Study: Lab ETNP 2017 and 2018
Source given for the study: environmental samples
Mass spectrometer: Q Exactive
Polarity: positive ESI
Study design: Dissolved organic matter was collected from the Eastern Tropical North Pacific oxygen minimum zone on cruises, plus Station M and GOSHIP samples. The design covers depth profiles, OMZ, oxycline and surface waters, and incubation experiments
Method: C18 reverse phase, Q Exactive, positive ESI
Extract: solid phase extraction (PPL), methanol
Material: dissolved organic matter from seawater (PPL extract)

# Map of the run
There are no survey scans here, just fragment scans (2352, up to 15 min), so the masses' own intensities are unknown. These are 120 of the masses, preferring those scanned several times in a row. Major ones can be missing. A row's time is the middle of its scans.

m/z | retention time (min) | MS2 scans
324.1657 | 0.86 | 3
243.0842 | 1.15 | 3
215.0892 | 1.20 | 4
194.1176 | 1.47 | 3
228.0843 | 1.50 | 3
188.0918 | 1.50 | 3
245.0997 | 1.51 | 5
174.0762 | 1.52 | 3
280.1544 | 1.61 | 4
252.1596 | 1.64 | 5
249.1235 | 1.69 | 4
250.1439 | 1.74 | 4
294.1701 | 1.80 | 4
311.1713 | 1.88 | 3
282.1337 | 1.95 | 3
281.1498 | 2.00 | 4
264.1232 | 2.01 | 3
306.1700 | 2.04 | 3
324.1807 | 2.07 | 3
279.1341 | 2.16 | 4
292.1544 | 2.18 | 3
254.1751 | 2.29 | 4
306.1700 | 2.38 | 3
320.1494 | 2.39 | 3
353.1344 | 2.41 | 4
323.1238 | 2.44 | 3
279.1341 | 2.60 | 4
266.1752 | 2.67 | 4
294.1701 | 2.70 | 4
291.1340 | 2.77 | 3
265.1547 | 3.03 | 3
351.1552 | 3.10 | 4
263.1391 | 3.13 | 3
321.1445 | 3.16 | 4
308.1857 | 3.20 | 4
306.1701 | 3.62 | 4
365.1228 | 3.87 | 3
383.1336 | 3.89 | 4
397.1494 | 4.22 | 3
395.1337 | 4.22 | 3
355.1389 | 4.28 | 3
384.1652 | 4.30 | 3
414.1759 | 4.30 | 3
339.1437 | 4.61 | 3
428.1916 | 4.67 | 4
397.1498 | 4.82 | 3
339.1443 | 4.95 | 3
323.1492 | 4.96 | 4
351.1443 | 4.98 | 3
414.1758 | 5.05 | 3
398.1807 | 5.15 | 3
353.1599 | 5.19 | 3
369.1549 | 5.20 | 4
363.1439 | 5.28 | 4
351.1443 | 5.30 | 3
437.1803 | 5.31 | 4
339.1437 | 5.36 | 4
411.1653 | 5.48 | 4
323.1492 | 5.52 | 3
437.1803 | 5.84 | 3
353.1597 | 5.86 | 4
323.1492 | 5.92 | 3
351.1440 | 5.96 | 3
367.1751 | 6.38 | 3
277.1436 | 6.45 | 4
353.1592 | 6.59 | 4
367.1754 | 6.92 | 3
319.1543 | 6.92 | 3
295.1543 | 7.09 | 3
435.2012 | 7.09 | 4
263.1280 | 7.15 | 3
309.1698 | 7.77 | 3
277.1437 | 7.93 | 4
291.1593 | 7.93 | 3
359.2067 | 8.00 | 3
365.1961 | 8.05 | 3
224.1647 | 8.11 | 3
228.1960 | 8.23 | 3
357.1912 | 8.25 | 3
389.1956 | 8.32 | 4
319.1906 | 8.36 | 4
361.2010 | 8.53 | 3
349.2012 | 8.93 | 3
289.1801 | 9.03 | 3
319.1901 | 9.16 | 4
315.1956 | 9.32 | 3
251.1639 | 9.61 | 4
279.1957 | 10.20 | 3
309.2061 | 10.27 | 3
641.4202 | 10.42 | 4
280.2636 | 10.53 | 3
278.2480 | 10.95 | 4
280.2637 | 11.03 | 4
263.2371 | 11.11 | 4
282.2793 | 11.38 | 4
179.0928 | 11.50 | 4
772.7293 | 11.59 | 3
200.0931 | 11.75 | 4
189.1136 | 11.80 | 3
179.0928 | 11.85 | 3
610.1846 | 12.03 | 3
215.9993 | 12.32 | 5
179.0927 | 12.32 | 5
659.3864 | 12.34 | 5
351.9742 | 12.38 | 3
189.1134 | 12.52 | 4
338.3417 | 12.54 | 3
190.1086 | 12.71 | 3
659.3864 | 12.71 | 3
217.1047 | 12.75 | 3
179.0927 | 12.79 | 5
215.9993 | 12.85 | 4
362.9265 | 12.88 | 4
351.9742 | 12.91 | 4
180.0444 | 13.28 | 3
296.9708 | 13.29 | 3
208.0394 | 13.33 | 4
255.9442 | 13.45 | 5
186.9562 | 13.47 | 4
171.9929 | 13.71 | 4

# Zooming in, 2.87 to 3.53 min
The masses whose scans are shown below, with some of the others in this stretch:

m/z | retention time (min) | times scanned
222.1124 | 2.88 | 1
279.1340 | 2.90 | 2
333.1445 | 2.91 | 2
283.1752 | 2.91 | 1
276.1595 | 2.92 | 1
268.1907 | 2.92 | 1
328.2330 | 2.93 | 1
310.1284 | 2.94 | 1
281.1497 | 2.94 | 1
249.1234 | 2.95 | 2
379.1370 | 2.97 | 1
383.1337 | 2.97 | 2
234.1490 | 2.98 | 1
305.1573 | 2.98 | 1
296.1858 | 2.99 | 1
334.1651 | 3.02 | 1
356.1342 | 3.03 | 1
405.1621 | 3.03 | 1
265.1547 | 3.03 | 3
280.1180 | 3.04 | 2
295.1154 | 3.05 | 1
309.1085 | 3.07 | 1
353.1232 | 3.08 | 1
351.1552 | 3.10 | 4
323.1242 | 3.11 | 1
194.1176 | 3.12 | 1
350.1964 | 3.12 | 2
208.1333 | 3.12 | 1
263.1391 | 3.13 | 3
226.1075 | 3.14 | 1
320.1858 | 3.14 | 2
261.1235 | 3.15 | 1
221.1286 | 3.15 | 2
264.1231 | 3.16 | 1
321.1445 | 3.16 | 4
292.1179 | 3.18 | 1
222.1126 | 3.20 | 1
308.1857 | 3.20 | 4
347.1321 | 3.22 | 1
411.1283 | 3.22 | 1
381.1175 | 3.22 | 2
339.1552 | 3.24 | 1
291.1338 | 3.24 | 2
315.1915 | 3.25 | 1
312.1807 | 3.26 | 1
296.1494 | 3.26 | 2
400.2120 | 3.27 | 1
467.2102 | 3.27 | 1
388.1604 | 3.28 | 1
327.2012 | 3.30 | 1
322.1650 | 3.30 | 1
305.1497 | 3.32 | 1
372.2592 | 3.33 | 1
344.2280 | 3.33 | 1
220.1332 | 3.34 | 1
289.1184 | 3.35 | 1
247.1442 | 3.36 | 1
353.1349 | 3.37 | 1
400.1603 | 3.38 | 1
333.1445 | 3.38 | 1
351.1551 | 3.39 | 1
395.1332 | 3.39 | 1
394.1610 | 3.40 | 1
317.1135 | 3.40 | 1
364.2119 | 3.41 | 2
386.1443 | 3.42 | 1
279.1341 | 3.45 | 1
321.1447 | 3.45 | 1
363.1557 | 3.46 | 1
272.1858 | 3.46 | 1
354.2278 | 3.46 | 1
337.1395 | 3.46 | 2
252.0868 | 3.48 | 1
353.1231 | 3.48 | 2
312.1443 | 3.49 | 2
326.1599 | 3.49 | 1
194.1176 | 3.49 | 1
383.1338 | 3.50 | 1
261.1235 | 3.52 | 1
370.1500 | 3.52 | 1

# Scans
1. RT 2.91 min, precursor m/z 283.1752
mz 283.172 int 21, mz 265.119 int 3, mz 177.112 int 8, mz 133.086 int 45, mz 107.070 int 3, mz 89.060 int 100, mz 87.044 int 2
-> [M+H]+, C12H26O7, OCCOCCOCCOCCOCCOCCO, Hexaethylene glycol [level 2]. (Organooxygen compounds).
Peaks:
87.044 C4H7O2+
89.060 C4H9O2+
133.086 C6H13O3+
177.112 C8H17O4+

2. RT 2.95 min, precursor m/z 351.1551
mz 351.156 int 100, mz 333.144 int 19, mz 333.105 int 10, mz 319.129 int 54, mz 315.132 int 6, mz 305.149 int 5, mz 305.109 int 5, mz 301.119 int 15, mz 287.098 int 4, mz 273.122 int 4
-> Best ion formula, uncertain: C17H23N2O6+. Confidence 0.85.
Peaks:
301.119 C16H17N2O4+
319.129 C16H19N2O5+ loss of CH4O
333.144 C17H21N2O5+ loss of H2O
351.156 C17H23N2O6+ (precursor)

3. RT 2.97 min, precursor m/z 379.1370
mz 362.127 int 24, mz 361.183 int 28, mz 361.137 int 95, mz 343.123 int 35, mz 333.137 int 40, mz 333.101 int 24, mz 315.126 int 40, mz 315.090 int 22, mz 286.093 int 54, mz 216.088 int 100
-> Best ion formula, uncertain: C15H19N6O6+. A better scan would help confirm this.

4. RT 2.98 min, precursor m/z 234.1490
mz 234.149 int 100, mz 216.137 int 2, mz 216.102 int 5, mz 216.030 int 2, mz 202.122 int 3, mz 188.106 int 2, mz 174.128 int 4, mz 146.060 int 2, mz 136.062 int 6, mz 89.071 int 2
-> Composition C14H20NO2+; not identified further.

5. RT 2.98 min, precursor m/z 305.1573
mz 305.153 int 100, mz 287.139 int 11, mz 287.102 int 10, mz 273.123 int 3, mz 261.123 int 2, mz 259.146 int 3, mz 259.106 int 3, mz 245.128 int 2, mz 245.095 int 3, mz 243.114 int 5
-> Appears at about the same time as scan 1, and the two masses fit one molecule, C12H26O7, as [M+H]+ there and [M+Na]+ here. Without that clue: No confident match or formula.

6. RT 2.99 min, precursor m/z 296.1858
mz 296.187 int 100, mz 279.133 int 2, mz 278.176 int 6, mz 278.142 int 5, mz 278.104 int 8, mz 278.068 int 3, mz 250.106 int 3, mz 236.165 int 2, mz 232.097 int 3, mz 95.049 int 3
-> Best ion formula, uncertain: C16H26NO4+.

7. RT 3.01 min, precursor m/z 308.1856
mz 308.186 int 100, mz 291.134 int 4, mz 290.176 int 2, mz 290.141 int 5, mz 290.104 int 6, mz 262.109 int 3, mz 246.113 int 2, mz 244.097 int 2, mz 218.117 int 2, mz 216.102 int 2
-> Composition C17H26NO4+; not identified further. A better scan would help confirm this.

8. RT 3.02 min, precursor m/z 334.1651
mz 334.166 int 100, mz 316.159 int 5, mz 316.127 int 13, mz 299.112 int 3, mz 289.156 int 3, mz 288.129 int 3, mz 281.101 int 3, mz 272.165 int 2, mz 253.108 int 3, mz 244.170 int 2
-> Best ion formula, uncertain: C18H24NO5+. A better scan would help confirm this.

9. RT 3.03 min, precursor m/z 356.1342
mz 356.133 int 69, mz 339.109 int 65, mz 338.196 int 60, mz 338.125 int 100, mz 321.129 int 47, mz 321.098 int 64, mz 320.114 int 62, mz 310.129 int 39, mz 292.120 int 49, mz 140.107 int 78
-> Composition C16H22NO8+; not identified further.

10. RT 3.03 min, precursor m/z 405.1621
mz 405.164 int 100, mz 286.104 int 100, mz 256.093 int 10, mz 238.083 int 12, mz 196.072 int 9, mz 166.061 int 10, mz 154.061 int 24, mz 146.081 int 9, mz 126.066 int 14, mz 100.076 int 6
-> Tentative formulas, best first: C15H25N4O9+ 0.15. By mass alone: 154.061 C6H8N3O2+, 146.081 C6H12NO3+, 126.066 C5H8N3O+, 100.076 C5H10NO+.

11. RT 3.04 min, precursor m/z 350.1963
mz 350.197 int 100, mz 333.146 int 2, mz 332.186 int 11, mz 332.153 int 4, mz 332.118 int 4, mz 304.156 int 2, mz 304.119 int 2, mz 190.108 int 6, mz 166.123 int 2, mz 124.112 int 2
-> Best ion formula, uncertain: C19H28NO5+. A better scan would help confirm this. Confidence 0.83.
Peaks:
124.112 C8H14N+
166.123 C10H16NO+
190.108 C8H16NO4+
332.186 C19H26NO4+ loss of H2O
350.197 C19H28NO5+ (precursor)

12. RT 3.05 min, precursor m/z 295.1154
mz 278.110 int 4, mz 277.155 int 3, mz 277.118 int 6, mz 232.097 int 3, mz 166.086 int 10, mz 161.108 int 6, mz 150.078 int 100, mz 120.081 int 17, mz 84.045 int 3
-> By mass alone: 166.086 C9H12NO2+, 161.108 C10H13N2+, 150.078 C6H8N5+, 120.081 C8H10N+.

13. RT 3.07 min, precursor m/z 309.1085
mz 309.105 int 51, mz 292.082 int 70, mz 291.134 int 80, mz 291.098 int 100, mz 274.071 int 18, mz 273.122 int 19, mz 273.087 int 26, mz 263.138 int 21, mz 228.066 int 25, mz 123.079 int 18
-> Best ion formula, uncertain: C14H17N2O6+. Confidence 0.89.
Peaks:
228.066 C13H10NO3+
273.087 C14H13N2O4+ loss of 2 H2O
274.071 C14H12NO5+ loss of H2O + NH3
291.098 C14H15N2O5+ loss of H2O
292.082 C14H14NO6+ loss of NH3

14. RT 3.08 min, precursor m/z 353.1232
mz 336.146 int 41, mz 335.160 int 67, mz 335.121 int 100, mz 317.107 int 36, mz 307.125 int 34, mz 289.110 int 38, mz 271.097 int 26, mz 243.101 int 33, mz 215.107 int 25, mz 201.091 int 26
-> Best ion formula, uncertain: C17H21O8+.

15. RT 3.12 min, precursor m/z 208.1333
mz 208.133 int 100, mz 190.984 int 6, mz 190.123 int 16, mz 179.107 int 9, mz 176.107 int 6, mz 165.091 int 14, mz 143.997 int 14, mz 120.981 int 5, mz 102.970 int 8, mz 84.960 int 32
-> Composition C12H18NO2+; not identified further.

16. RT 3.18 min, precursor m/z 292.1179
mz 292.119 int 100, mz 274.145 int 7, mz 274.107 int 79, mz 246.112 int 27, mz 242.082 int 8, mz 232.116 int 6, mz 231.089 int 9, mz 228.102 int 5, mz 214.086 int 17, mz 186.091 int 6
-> C15H18NO5+; most likely C15H17NO5 as [M+H]+. No structure assigned. Confidence 0.85.
Peaks:
186.091 C12H12NO+
214.086 C13H12NO2+ loss of C2H6O3
228.102 C14H14NO2+ loss of CH2O2 + H2O
231.089 C13H13NO3+•
242.082 C14H12NO3+
246.112 C14H16NO3+ loss of CH2O2
274.107 C15H16NO4+ loss of H2O
292.119 C15H18NO5+ (precursor)

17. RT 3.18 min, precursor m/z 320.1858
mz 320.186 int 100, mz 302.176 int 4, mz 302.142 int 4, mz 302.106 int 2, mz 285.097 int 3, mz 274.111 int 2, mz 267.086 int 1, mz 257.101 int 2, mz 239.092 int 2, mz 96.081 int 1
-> Composition C18H26NO4+; not identified further.

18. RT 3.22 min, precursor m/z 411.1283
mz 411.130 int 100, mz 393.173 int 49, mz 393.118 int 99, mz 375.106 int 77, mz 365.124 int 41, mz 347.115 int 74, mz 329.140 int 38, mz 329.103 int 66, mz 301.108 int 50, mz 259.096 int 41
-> C19H23O10+; most likely C19H22O10 as [M+H]+. No structure assigned. Confidence 0.84.
Peaks:
259.096 C15H15O4+
301.108 C17H17O5+
329.103 C18H17O6+
365.124 C18H21O8+ loss of CH2O2
393.118 C19H21O9+ loss of H2O
411.130 C19H23O10+ (precursor)

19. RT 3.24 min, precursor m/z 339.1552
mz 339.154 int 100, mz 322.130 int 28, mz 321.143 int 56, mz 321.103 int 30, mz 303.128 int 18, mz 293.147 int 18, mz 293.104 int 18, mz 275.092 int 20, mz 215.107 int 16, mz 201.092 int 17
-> Composition C16H23N2O6+; not identified further. A better scan would help confirm this. Confidence 0.92.
Peaks:
201.092 C13H13O2+
215.107 C14H15O2+
275.092 C15H15O5+
322.130 C16H20NO6+ loss of NH3
339.154 C16H23N2O6+ (precursor)
Structure candidates for C16H22N2O6 [M+H]+, most likely first:
Pyriferine b, C=C1CCC(OC)C(=O)C1=C(O)C1(C)NC(=O)CCC(N)C(=O)O1: 11%
something else: 89%

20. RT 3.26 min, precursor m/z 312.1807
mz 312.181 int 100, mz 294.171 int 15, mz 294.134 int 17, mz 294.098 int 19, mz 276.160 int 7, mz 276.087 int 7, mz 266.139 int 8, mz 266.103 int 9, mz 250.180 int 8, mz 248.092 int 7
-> Best ion formula, uncertain: C16H26NO5+.

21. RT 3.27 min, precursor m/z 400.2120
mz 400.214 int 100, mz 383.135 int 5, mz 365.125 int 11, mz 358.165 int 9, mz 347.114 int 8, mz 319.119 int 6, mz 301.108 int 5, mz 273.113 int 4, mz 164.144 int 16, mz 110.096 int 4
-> Losses from the precursor: C3H6 to 358.165. By mass alone: 164.144 C11H18N+, 110.096 C7H12N+.

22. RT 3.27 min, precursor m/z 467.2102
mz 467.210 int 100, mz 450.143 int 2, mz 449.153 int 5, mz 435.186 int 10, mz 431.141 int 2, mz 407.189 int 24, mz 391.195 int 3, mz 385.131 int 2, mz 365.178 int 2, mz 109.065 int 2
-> Losses from the precursor: C2H4O2 to 407.189. By mass alone: 109.065 C7H9O+.

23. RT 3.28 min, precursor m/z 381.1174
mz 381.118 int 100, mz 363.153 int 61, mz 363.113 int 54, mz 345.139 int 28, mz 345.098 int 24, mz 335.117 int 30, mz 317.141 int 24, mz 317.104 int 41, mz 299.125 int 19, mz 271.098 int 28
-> Best ion formula, uncertain: C18H21O9+. Confidence 0.58.
Peaks:
271.098 C16H15O4+
345.098 C18H17O7+ loss of 2 H2O
381.118 C18H21O9+ (precursor)

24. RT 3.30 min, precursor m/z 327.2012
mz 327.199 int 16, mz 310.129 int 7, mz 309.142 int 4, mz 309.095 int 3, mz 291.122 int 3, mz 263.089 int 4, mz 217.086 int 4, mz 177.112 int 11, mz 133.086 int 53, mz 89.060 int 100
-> Likely heptaethylene glycol, OCCOCCOCCOCCOCCOCCOCCO or a close isomer (C14H30O8, [M+H]+). Confidence 0.70.
Peaks:
89.060 C4H9O2+
133.086 C6H13O3+
177.112 C8H17O4+
327.199 C14H31O8+ (precursor)
Structure candidates for C14H30O8 [M+H]+, most likely first:
heptaethylene glycol, OCCOCCOCCOCCOCCOCCOCCO: 14%
something else: 86%

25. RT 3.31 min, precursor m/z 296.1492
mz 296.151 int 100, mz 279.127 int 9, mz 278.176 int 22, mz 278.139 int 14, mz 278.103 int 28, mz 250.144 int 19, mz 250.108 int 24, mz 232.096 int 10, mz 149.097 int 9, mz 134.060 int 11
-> C15H22NO5+; most likely C15H21NO5 as [M+H]+. No structure assigned. Confidence 0.87.
Peaks:
134.060 C8H8NO+
149.097 C10H13O+
232.096 C13H14NO3+
250.108 C13H16NO4+ loss of C2H6O
250.144 C14H20NO3+ loss of CH2O2
278.139 C15H20NO4+ loss of H2O
296.151 C15H22NO5+ (precursor)

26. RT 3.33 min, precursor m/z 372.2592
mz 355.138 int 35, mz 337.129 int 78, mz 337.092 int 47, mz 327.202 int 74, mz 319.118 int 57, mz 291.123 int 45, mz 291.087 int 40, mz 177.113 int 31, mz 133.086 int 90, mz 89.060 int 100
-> Best ion formula, uncertain: C16H38NO8+. A better scan would help confirm this. Some main peaks are unassigned, so the spectrum may be mixed.

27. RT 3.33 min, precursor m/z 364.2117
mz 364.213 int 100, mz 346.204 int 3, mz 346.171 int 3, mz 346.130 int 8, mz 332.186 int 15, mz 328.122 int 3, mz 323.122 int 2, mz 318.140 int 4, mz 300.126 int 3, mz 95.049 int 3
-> Best ion formula, uncertain: C20H30NO5+.

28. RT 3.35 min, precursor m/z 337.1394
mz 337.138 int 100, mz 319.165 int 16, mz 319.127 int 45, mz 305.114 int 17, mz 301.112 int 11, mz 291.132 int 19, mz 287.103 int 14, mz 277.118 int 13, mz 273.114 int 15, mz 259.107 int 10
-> Losses from the precursor: CH4O to 305.114, C2H4O2 to 277.118.

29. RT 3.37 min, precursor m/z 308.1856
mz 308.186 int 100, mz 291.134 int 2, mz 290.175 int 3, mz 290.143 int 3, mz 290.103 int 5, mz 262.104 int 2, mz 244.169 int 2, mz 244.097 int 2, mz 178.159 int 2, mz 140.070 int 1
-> Composition C17H26NO4+; not identified further. A better scan would help confirm this.

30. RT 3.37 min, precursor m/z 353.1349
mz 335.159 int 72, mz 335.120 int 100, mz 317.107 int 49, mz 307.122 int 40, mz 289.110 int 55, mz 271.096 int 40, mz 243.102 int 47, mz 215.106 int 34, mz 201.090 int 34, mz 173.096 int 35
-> Not annotated.

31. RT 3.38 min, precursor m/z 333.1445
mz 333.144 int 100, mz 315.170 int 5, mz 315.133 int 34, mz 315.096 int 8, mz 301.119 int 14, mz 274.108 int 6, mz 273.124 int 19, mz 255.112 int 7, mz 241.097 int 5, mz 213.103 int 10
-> Best ion formula, uncertain: C17H21N2O5+. A better scan would help confirm this. Confidence 0.82.
Peaks:
213.103 C13H13N2O+
241.097 C14H13N2O2+ loss of C3H8O3
273.124 C15H17N2O3+ loss of C2H4O2
274.108 C15H16NO4+ loss of C2H5NO
301.119 C16H17N2O4+ loss of CH4O
333.144 C17H21N2O5+ (precursor)

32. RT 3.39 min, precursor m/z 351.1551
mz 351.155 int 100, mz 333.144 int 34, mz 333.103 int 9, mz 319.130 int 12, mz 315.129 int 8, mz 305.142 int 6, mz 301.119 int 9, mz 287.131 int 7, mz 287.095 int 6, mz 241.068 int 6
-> Best ion formula, uncertain: C17H23N2O6+.

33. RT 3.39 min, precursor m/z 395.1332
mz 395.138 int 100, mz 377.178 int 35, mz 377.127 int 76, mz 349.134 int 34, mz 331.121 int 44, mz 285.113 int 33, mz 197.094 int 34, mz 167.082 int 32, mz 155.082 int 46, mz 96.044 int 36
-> By mass alone: 167.082 C8H11N2O2+, 155.082 C7H11N2O2+, 96.044 C5H6NO+.

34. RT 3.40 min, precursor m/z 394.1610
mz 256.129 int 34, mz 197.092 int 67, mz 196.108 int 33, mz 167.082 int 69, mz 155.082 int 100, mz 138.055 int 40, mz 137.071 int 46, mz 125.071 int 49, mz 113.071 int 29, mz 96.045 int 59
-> Best ion formula, uncertain: C18H24N3O7+. Confidence 0.60.
Peaks:
96.045 C5H6NO+
113.071 C5H9N2O+
125.071 C6H9N2O+
137.071 C7H9N2O+
138.055 C7H8NO2+
155.082 C7H11N2O2+
167.082 C8H11N2O2+
196.108 C9H14N3O2+
197.092 C9H13N2O3+
256.129 C11H18N3O4+

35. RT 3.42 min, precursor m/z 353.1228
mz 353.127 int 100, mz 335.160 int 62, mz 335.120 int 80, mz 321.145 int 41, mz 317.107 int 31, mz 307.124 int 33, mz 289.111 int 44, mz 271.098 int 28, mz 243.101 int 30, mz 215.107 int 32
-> No confident match or formula.

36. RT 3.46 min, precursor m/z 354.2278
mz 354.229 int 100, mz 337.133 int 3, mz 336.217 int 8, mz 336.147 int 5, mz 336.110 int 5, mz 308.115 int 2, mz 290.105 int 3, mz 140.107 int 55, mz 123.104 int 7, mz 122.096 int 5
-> C19H32NO5+; most likely C19H31NO5 as [M+H]+. No structure assigned. Confidence 0.71.
Peaks:
122.096 C8H12N+
140.107 C8H14NO+
336.217 C19H30NO4+ loss of H2O
354.229 C19H32NO5+ (precursor)

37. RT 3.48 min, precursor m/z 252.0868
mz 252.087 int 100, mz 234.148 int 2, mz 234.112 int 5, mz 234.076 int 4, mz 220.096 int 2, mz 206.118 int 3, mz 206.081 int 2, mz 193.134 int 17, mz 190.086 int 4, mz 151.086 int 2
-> Best ion formula, uncertain: C12H14NO5+.

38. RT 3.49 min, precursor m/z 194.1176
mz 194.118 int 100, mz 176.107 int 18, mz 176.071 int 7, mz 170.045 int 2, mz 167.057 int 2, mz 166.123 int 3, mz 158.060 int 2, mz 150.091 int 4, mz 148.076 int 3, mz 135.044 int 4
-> C11H16NO2+; most likely C11H15NO2 as [M+H]+. No structure assigned. Confidence 0.82.
Peaks:
135.044 C8H7O2+ loss of C3H9N
148.076 C9H10NO+ loss of C2H6O
150.091 C9H12NO+ loss of C2H4O
166.123 C10H16NO+ loss of CO
176.107 C11H14NO+ loss of H2O
194.118 C11H16NO2+ (precursor)

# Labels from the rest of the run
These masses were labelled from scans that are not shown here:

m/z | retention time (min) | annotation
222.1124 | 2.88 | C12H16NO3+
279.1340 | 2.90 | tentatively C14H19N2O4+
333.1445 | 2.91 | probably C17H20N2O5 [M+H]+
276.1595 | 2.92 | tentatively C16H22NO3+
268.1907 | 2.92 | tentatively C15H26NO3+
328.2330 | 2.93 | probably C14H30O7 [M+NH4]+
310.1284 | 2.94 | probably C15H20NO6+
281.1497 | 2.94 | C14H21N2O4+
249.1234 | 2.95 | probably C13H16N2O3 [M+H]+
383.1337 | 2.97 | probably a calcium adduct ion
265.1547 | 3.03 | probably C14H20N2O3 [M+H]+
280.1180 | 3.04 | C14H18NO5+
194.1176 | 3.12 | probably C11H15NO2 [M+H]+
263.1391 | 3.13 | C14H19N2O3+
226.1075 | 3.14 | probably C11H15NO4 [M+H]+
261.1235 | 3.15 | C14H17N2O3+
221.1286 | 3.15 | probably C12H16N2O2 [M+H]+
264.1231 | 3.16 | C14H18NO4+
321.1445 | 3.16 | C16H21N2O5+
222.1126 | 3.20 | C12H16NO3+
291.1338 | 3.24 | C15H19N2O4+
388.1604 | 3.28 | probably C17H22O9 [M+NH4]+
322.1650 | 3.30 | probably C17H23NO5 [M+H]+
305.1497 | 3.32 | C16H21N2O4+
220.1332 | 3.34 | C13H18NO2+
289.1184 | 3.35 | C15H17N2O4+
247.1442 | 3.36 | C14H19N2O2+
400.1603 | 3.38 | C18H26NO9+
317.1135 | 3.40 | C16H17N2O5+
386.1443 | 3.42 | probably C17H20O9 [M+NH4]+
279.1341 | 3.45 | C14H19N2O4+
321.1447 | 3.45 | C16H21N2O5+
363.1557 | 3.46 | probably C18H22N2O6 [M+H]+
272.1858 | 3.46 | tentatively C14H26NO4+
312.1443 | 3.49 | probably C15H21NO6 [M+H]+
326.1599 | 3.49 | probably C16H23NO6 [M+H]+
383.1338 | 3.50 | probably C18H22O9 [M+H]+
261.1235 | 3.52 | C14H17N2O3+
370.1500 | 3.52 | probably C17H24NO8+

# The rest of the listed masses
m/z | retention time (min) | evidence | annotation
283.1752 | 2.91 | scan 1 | putatively Hexaethylene glycol, C12H26O7 [M+H]+, usually a lab contaminant
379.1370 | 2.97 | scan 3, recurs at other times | tentatively C15H19N6O6+ (perhaps background, or a peak's tail)
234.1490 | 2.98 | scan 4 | probably C14H20NO2+
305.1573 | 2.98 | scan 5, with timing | probably [M+Na]+ of the molecule that gives 283.1752 (putatively Hexaethylene glycol), usually a lab contaminant
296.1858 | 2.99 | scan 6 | tentatively C16H26NO4+
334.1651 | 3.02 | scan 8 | tentatively C18H24NO5+
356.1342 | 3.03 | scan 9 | probably C16H22NO8+
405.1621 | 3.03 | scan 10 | unassigned
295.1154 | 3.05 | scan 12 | unassigned
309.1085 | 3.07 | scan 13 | tentatively C14H17N2O6+
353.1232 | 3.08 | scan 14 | tentatively C17H21O8+
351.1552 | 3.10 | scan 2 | tentatively C17H23N2O6+
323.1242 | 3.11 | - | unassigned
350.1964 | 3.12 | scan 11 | tentatively C19H28NO5+
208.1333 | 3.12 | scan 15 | probably C12H18NO2+
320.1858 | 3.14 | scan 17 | probably C18H26NO4+
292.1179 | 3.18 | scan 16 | probably C15H17NO5 [M+H]+
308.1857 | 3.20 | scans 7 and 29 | probably C17H26NO4+
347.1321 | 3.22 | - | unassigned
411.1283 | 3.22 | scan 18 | probably C19H22O10 [M+H]+
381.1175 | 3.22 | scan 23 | tentatively C18H21O9+
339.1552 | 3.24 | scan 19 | probably C16H23N2O6+
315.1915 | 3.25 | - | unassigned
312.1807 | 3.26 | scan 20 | tentatively C16H26NO5+
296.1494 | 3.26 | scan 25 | probably C15H21NO5 [M+H]+
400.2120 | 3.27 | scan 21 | unassigned
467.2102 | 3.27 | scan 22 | unassigned
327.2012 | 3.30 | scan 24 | likely heptaethylene glycol or an isomer, C14H30O8 [M+H]+, usually a lab contaminant
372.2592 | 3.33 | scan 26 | tentatively C16H38NO8+ (the spectrum may be mixed)
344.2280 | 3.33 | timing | probably [M+NH4]+ of the molecule that gives 327.2012 (likely heptaethylene glycol or an isomer), usually a lab contaminant
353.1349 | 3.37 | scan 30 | unassigned
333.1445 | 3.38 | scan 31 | tentatively C17H21N2O5+
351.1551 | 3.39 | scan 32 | tentatively C17H23N2O6+
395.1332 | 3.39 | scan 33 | unassigned
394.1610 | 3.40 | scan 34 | tentatively C18H24N3O7+
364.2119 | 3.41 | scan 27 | tentatively C20H30NO5+
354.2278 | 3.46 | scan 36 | probably C19H31NO5 [M+H]+
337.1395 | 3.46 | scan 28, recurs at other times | unassigned (perhaps background, or a peak's tail)
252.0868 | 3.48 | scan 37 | tentatively C12H14NO5+
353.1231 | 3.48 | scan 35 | unassigned
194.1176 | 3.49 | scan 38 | probably C11H15NO2 [M+H]+

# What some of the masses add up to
- At 2.91 min, 2 masses probably come from one molecule, putatively Hexaethylene glycol (C12H26O7), usually a lab contaminant: 283.1752 [M+H]+ and 305.1573 [M+Na]+.
- At 3.30 min, 2 masses probably come from one molecule, likely heptaethylene glycol or an isomer (C14H30O8), usually a lab contaminant: 327.2012 [M+H]+ and 344.2280 [M+NH4]+.